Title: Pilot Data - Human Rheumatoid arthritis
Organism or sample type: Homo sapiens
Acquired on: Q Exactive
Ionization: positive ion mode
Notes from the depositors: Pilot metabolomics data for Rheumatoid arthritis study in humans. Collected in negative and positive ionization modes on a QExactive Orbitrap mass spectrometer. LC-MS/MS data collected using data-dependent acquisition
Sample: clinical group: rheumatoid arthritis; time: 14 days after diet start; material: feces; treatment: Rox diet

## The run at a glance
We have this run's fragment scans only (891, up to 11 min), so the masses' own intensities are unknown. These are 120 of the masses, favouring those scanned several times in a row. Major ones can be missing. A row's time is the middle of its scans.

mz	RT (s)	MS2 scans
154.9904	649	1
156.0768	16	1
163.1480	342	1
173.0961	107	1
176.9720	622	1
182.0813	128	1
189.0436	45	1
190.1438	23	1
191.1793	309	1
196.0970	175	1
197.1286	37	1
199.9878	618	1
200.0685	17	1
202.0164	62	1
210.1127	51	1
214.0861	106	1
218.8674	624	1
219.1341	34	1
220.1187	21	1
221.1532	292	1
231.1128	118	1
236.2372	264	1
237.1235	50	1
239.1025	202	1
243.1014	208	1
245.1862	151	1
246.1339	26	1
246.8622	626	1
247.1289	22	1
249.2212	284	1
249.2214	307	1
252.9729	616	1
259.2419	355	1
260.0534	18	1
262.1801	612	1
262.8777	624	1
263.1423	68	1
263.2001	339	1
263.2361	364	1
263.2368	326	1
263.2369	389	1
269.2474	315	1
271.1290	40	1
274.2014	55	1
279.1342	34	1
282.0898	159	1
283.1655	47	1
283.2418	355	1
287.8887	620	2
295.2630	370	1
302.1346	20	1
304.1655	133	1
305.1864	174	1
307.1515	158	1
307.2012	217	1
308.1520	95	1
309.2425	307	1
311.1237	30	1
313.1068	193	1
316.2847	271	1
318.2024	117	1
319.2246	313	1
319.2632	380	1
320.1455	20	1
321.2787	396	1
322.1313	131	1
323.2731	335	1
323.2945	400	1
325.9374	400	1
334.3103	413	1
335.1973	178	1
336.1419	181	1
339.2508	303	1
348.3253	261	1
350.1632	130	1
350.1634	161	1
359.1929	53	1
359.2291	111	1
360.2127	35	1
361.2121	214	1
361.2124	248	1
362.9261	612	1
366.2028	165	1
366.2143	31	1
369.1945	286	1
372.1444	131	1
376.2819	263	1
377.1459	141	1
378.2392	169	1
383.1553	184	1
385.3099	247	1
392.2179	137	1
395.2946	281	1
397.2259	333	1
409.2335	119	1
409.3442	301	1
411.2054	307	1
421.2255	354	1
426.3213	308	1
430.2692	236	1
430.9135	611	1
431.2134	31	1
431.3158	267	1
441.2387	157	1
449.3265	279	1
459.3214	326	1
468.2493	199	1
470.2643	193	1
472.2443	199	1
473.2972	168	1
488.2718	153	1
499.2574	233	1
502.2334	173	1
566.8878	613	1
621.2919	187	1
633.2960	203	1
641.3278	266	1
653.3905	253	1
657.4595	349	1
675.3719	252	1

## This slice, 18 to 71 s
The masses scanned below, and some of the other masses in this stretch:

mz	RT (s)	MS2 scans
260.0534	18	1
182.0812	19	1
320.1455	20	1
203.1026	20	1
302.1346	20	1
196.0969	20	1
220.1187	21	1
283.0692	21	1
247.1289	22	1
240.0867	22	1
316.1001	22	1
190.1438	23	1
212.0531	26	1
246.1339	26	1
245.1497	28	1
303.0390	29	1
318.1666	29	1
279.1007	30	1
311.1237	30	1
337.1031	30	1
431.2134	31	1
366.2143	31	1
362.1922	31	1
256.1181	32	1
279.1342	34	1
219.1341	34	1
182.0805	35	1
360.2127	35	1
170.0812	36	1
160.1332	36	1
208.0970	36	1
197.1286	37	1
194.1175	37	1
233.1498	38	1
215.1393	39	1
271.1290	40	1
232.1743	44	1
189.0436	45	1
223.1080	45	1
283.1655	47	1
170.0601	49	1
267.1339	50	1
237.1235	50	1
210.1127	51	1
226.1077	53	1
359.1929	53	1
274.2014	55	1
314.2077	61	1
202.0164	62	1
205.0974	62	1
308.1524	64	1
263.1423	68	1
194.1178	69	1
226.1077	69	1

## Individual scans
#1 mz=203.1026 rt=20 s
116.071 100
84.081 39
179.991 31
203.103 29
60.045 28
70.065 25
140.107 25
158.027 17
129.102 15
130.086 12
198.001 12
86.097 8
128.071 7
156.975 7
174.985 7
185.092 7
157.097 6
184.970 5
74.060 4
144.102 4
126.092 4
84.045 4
Assigned product ions: 116.071 C5H10NO2+, 84.081 C5H10N+, 70.065 C4H8N+, 60.045 C2H6NO+. [M+H]+ of C8H14N2O4; a weak lead is Ser-Pro, NC(CO)C(=O)N1CCCC1C(=O)O or something close to it. Likely class: Carboxylic acids and derivatives.

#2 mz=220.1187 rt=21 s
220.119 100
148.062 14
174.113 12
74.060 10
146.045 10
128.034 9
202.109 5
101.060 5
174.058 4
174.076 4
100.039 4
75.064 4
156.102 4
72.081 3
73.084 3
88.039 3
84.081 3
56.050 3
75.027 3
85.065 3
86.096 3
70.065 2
Ion formula C10H14N5O+; adduct and structure open. A better scan would help confirm this.

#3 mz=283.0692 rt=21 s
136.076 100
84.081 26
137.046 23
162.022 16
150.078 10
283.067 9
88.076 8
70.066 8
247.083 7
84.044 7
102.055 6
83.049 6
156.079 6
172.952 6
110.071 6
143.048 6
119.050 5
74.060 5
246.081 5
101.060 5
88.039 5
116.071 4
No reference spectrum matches. Formula: undetermined. Low-mass fragments fit 150.078 C6H8N5+, 137.046 C5H5N4O+, 136.076 C8H10NO+, 88.076 C4H10NO+, 84.081 C5H10N+. Possible markers: 136.076 (tyrosine immonium), 84.081 (lysine or pipecolate immonium).

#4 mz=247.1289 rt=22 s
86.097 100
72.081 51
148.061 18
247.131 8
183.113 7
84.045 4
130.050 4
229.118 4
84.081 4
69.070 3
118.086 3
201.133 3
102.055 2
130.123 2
Fragment formulas: 183.113 C9H15N2O2+, 148.061 C5H10NO4+, 86.097 C5H12N+, 84.045 C4H6NO+, 72.081 C4H10N+. [M+H]+ of C10H18N2O5; probably Val-Glu, CC(C)C(N)C(=O)NC(CCC(=O)O)C(=O)O or a near isomer. Likely class: Carboxylic acids and derivatives.

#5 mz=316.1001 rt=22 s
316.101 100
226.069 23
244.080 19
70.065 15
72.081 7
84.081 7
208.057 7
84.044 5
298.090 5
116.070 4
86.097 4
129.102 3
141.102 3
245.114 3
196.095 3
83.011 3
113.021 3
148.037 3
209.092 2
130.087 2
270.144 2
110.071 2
Assigned product ions: 244.080 C8H15NNaO6+, 226.069 C8H13NNaO5+, 208.057 C8H11NNaO4+, 84.081 C5H10N+, 72.081 C4H10N+, 70.065 C4H8N+. [M+Na]+ of C11H19NO8, probably N-Acetylmuramic Acid, CC(=O)NC1C(O)OC(CO)C(O)C1OC(C)C(=O)O. Likely class: Organooxygen compounds.
Structure candidates for C11H19NO8 [M+Na]+, most likely first: N-Acetylmuramic Acid, CC(=O)NC1C(O)OC(CO)C(O)C1OC(C)C(=O)O, p=0.89; something else, p=0.11

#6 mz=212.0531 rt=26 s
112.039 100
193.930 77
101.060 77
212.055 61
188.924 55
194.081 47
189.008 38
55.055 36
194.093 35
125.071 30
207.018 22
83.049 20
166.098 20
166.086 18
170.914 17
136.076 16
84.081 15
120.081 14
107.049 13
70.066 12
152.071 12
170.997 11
Best ion formula, uncertain: C7H11NNaO5+. This spectrum alone may not be enough to confirm it.

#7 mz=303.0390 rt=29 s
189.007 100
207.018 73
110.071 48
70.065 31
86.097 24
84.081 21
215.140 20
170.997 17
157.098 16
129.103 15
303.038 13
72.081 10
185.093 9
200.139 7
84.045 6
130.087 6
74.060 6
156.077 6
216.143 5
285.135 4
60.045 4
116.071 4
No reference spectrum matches. Ranked ion formulas (unconfirmed): C9H11N4O6S+, score 0.35. Mass differences fit C5H8O4 to 170.997. Low-mass fragments fit 110.071 C5H8N3+, 86.097 C5H12N+, 84.081 C5H10N+, 72.081 C4H10N+, 70.065 C4H8N+. Possible markers: 110.071 (histidine immonium), 86.097 (leucine or isoleucine immonium), 84.081 (lysine or pipecolate immonium).

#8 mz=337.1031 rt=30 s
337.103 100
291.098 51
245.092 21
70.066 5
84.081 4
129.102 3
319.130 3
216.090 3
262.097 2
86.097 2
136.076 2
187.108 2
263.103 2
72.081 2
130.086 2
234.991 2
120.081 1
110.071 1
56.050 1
Peaks explained: 291.098 C14H15N2O5+, 245.092 C13H13N2O3+. Best ion formula, uncertain: C15H17N2O7+.

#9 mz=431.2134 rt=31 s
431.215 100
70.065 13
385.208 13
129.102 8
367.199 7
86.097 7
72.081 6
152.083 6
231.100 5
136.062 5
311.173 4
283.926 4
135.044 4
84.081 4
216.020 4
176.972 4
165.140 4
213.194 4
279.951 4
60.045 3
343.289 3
Ion formula C18H31N4O8+; adduct and structure open. This ion alone may not settle the call.

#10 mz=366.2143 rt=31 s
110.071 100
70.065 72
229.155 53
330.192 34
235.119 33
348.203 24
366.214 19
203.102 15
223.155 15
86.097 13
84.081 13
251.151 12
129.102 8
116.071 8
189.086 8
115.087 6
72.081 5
Fragments: 348.203 C17H26N5O3+, 330.192 C17H24N5O2+, 235.119 C11H15N4O2+, 229.155 C11H21N2O3+, 110.071 C5H8N3+, 70.065 C4H8N+. C17H28N5O4+; most likely C17H27N5O4 as [M+H]+. No structure assigned.
Structure candidates for C17H27N5O4 [M+H]+, most likely first: CC(C)CC(NC(=O)C1CCCN1C(=O)C(N)Cc1cnc[nH]1)C(=O)O, p=0.28; CCC(C)C(NC(=O)C1CCCN1C(=O)C(N)Cc1cnc[nH]1)C(=O)O, p=0.17; something else, p=0.55

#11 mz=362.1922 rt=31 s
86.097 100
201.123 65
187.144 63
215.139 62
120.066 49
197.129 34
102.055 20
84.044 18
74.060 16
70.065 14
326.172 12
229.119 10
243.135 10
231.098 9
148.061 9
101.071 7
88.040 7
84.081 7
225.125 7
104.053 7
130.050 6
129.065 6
C15H28N3O7+; most likely C15H27N3O7 as [M+H]+. No structure assigned. Likely class: Polypeptides.
Structure candidates for C15H27N3O7 [M+H]+, most likely first: Leu-Thr-Glu, CC(C)CC(N)C(=O)NC(C(=O)NC(CCC(=O)O)C(=O)O)C(C)O, p=0.12; Ile-Thr-Glu, CCC(C)C(N)C(=O)NC(C(=O)NC(CCC(=O)O)C(=O)O)C(C)O, p=0.09; something else, p=0.79

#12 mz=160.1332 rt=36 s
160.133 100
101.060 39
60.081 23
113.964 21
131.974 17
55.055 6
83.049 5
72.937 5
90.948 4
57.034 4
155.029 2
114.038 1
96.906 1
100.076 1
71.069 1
Best ion formula, uncertain: C8H18NO2+. This spectrum alone may not be enough to confirm it.

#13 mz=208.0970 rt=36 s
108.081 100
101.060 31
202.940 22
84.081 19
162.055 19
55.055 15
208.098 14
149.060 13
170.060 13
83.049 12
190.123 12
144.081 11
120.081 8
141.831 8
Assigned ions: 108.081 C7H10N+, 101.060 C5H9O2+. C11H14NO3+; most likely C11H13NO3 as [M+H]+. No structure assigned.
Structure candidates for C11H13NO3 [M+H]+, most likely first: Toloxatone, Cc1cccc(N2CC(CO)OC2=O)c1, p=0.24; 3-[N-(4-methylphenyl)carbamoyl]propanoic acid, Cc1ccc(NC(=O)CCC(=O)O)cc1, p=0.06; N-acetylphenylalanine, CC(=O)NC(Cc1ccccc1)C(=O)O, p=0.06; 4-(3-methylanilino)-4-oxobutanoic acid, Cc1cccc(NC(=O)CCC(=O)O)c1, p=0.04; something else, p=0.60

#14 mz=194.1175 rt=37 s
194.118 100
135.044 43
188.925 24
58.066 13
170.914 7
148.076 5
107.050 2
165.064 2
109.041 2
Peaks explained: 135.044 C8H7O2+, 58.066 C3H8N+. [M]+ of C11H16NO2; a weak lead is (4-carboxyphenyl)methyl-trimethylazanium, C[N+](C)(C)Cc1ccc(C(=O)O)cc1 or something close to it. Likely class: Benzene and substituted derivatives.
Structure candidates for C11H16NO2 [M]+, most likely first: (4-carboxyphenyl)methyl-trimethylazanium, C[N+](C)(C)Cc1ccc(C(=O)O)cc1, p=0.39; (3-carboxyphenyl)methyl-trimethylazanium, C[N+](C)(C)Cc1cccc(C(=O)O)c1, p=0.03; something else, p=0.58

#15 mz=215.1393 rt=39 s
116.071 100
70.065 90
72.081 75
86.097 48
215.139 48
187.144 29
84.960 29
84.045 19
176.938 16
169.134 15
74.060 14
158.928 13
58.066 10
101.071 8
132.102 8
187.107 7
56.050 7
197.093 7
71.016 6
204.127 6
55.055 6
C10H19N2O3+; most likely C10H18N2O3 as [M+H]+. No structure assigned. A better scan would help confirm this.

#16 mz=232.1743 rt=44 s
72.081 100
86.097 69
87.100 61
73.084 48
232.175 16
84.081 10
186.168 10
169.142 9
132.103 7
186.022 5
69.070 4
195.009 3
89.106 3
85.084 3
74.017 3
C11H23N2O3+; most likely C11H22N2O3 as [M+H]+. No structure assigned. Likely class: Carboxylic acids and derivatives. What was isolated is the M+1 isotope of that ion.

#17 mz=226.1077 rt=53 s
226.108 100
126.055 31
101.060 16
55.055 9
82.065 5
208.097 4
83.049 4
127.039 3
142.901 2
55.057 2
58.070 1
Fragments: 126.055 C6H8NO2+, 101.060 C5H9O2+, 55.055 C4H7+. C11H16NO4+; most likely C11H15NO4 as [M+H]+. No structure assigned.
Structure candidates for C11H15NO4 [M+H]+, most likely first: 5-(3-hydroxy-2-methyl-4-oxo-1-pyridinyl)pentanoic acid, Cc1c(O)c(=O)ccn1CCCCC(=O)O, p=0.17; Cc1cc(O)cc(=O)n1CCCCC(=O)O (in silico), p=0.06; something else, p=0.77

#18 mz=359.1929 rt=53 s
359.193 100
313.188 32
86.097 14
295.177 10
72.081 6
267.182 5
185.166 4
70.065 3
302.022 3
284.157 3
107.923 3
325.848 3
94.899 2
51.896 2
Best ion formula, uncertain: C15H27N4O6+. This spectrum alone may not be enough to confirm it.

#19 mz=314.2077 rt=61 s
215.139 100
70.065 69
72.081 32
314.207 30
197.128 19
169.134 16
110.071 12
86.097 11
Fragment formulas: 215.139 C10H19N2O3+, 72.081 C4H10N+, 70.065 C4H8N+. C15H28N3O4+; most likely C15H27N3O4 as [M+H]+. No structure assigned. Likely class: Carboxylic acids and derivatives.
Structure candidates for C15H27N3O4 [M+H]+, most likely first: Val-Pro-Val, CC(C)C(N)C(=O)N1CCCC1C(=O)NC(C(=O)O)C(C)C, p=0.22; Pro-Val-Val, CC(C)C(NC(=O)C(NC(=O)C1CCCN1)C(C)C)C(=O)O, p=0.08; Val-Val-Pro, CC(C)C(N)C(=O)NC(C(=O)N1CCCC1C(=O)O)C(C)C, p=0.06; something else, p=0.64

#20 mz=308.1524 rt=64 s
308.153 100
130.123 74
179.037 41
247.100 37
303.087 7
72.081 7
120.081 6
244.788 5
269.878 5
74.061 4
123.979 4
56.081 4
Assigned product ions: 247.100 C14H16ClN2+, 179.037 C9H8ClN2+, 130.123 C7H16NO+. [M+H]+ of C16H22ClN3O: Cletoquine, CC(CCCNCCO)Nc1ccnc2cc(Cl)ccc12. Likely class: Quinolines and derivatives.
Structure candidates for C16H22ClN3O [M+H]+, most likely first: Cletoquine, CC(CCCNCCO)Nc1ccnc2cc(Cl)ccc12, p=0.96; something else, p=0.04

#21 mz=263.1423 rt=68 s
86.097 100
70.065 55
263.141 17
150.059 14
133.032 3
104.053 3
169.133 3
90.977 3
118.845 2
Fragment formulas: 150.059 C5H12NO2S+, 86.097 C5H12N+, 70.065 C4H8N+. C11H23N2O3S+; most likely C11H22N2O3S as [M+H]+. No structure assigned. Likely class: Carboxylic acids and derivatives.
Structure candidates for C11H22N2O3S [M+H]+, most likely first: Leu-met, CSCCC(NC(=O)C(N)CC(C)C)C(=O)O, p=0.17; H-Ile-Met-OH, CCC(C)C(N)C(=O)NC(CCSC)C(=O)O, p=0.07; something else, p=0.76

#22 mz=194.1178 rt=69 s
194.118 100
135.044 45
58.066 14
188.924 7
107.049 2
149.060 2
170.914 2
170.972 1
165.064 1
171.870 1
Assigned ions: 135.044 C8H7O2+, 58.066 C3H8N+. [M]+ of C11H16NO2; best candidate, uncertain: (4-carboxyphenyl)methyl-trimethylazanium, C[N+](C)(C)Cc1ccc(C(=O)O)cc1.
Structure candidates for C11H16NO2 [M]+, most likely first: (4-carboxyphenyl)methyl-trimethylazanium, C[N+](C)(C)Cc1ccc(C(=O)O)cc1, p=0.56; (3-carboxyphenyl)methyl-trimethylazanium, C[N+](C)(C)Cc1cccc(C(=O)O)c1, p=0.06; something else, p=0.38

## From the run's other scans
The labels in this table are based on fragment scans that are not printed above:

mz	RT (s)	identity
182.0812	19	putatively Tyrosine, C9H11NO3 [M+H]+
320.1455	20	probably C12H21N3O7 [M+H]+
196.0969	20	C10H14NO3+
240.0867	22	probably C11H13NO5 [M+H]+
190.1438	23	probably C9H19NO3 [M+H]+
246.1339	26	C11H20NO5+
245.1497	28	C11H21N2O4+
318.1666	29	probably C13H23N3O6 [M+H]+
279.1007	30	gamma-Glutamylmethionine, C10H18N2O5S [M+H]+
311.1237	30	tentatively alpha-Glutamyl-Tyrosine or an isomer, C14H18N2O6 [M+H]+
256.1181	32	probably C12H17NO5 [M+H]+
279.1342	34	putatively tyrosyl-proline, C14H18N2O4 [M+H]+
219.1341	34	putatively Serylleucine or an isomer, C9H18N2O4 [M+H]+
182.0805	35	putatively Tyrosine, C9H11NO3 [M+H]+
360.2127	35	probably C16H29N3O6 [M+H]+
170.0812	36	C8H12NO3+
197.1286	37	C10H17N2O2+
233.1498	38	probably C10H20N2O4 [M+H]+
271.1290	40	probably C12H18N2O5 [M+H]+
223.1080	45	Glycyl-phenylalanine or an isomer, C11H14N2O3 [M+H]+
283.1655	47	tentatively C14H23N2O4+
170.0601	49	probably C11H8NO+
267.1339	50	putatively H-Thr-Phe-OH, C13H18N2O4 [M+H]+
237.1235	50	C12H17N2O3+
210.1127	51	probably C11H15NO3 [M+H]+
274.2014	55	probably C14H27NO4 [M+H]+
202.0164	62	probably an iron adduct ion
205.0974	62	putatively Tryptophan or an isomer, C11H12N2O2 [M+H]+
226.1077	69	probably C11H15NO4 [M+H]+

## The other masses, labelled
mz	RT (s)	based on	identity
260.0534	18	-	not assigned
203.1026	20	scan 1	tentatively Ser-Pro or an isomer, C8H14N2O4 [M+H]+
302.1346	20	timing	probably [M+H-H2O]+ of the molecule that gives 320.1455 (C12H21N3O7)
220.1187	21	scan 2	probably C10H14N5O+
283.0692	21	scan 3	not assigned
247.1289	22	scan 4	likely Val-Glu or an isomer, C10H18N2O5 [M+H]+
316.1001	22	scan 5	likely N-Acetylmuramic Acid, C11H19NO8 [M+Na]+
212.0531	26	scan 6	tentatively C7H11NNaO5+
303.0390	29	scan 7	not assigned
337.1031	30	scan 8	tentatively C15H17N2O7+
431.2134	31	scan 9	probably C18H31N4O8+
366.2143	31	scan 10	probably C17H27N5O4 [M+H]+
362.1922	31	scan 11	probably C15H27N3O7 [M+H]+
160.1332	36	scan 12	tentatively C8H18NO2+
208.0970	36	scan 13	probably C11H13NO3 [M+H]+
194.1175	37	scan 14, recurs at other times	tentatively (4-carboxyphenyl)methyl-trimethylazanium or an isomer, C11H16NO2 [M]+, usually a lab contaminant (perhaps background, or a peak's tail)
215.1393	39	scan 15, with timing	probably [M+H-H2O]+ of the molecule that gives 233.1498 (C10H20N2O4)
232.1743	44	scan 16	perhaps an isotope peak of C11H23N2O3+
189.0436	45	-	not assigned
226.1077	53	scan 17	probably C11H15NO4 [M+H]+
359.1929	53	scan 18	tentatively C15H27N4O6+
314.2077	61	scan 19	probably C15H27N3O4 [M+H]+
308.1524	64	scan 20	Cletoquine, C16H22ClN3O [M+H]+
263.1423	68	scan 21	probably C11H22N2O3S [M+H]+
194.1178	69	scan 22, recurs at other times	tentatively (4-carboxyphenyl)methyl-trimethylazanium, C11H16NO2 [M]+, usually a lab contaminant (perhaps background, or a peak's tail)

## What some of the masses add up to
- At 20 s, 2 masses probably come from one molecule, C12H21N3O7: 320.1455 [M+H]+ and 302.1346 [M+H-H2O]+.
- At 38 s, 2 masses probably come from one molecule, C10H20N2O4: 233.1498 [M+H]+ and 215.1393 [M+H-H2O]+.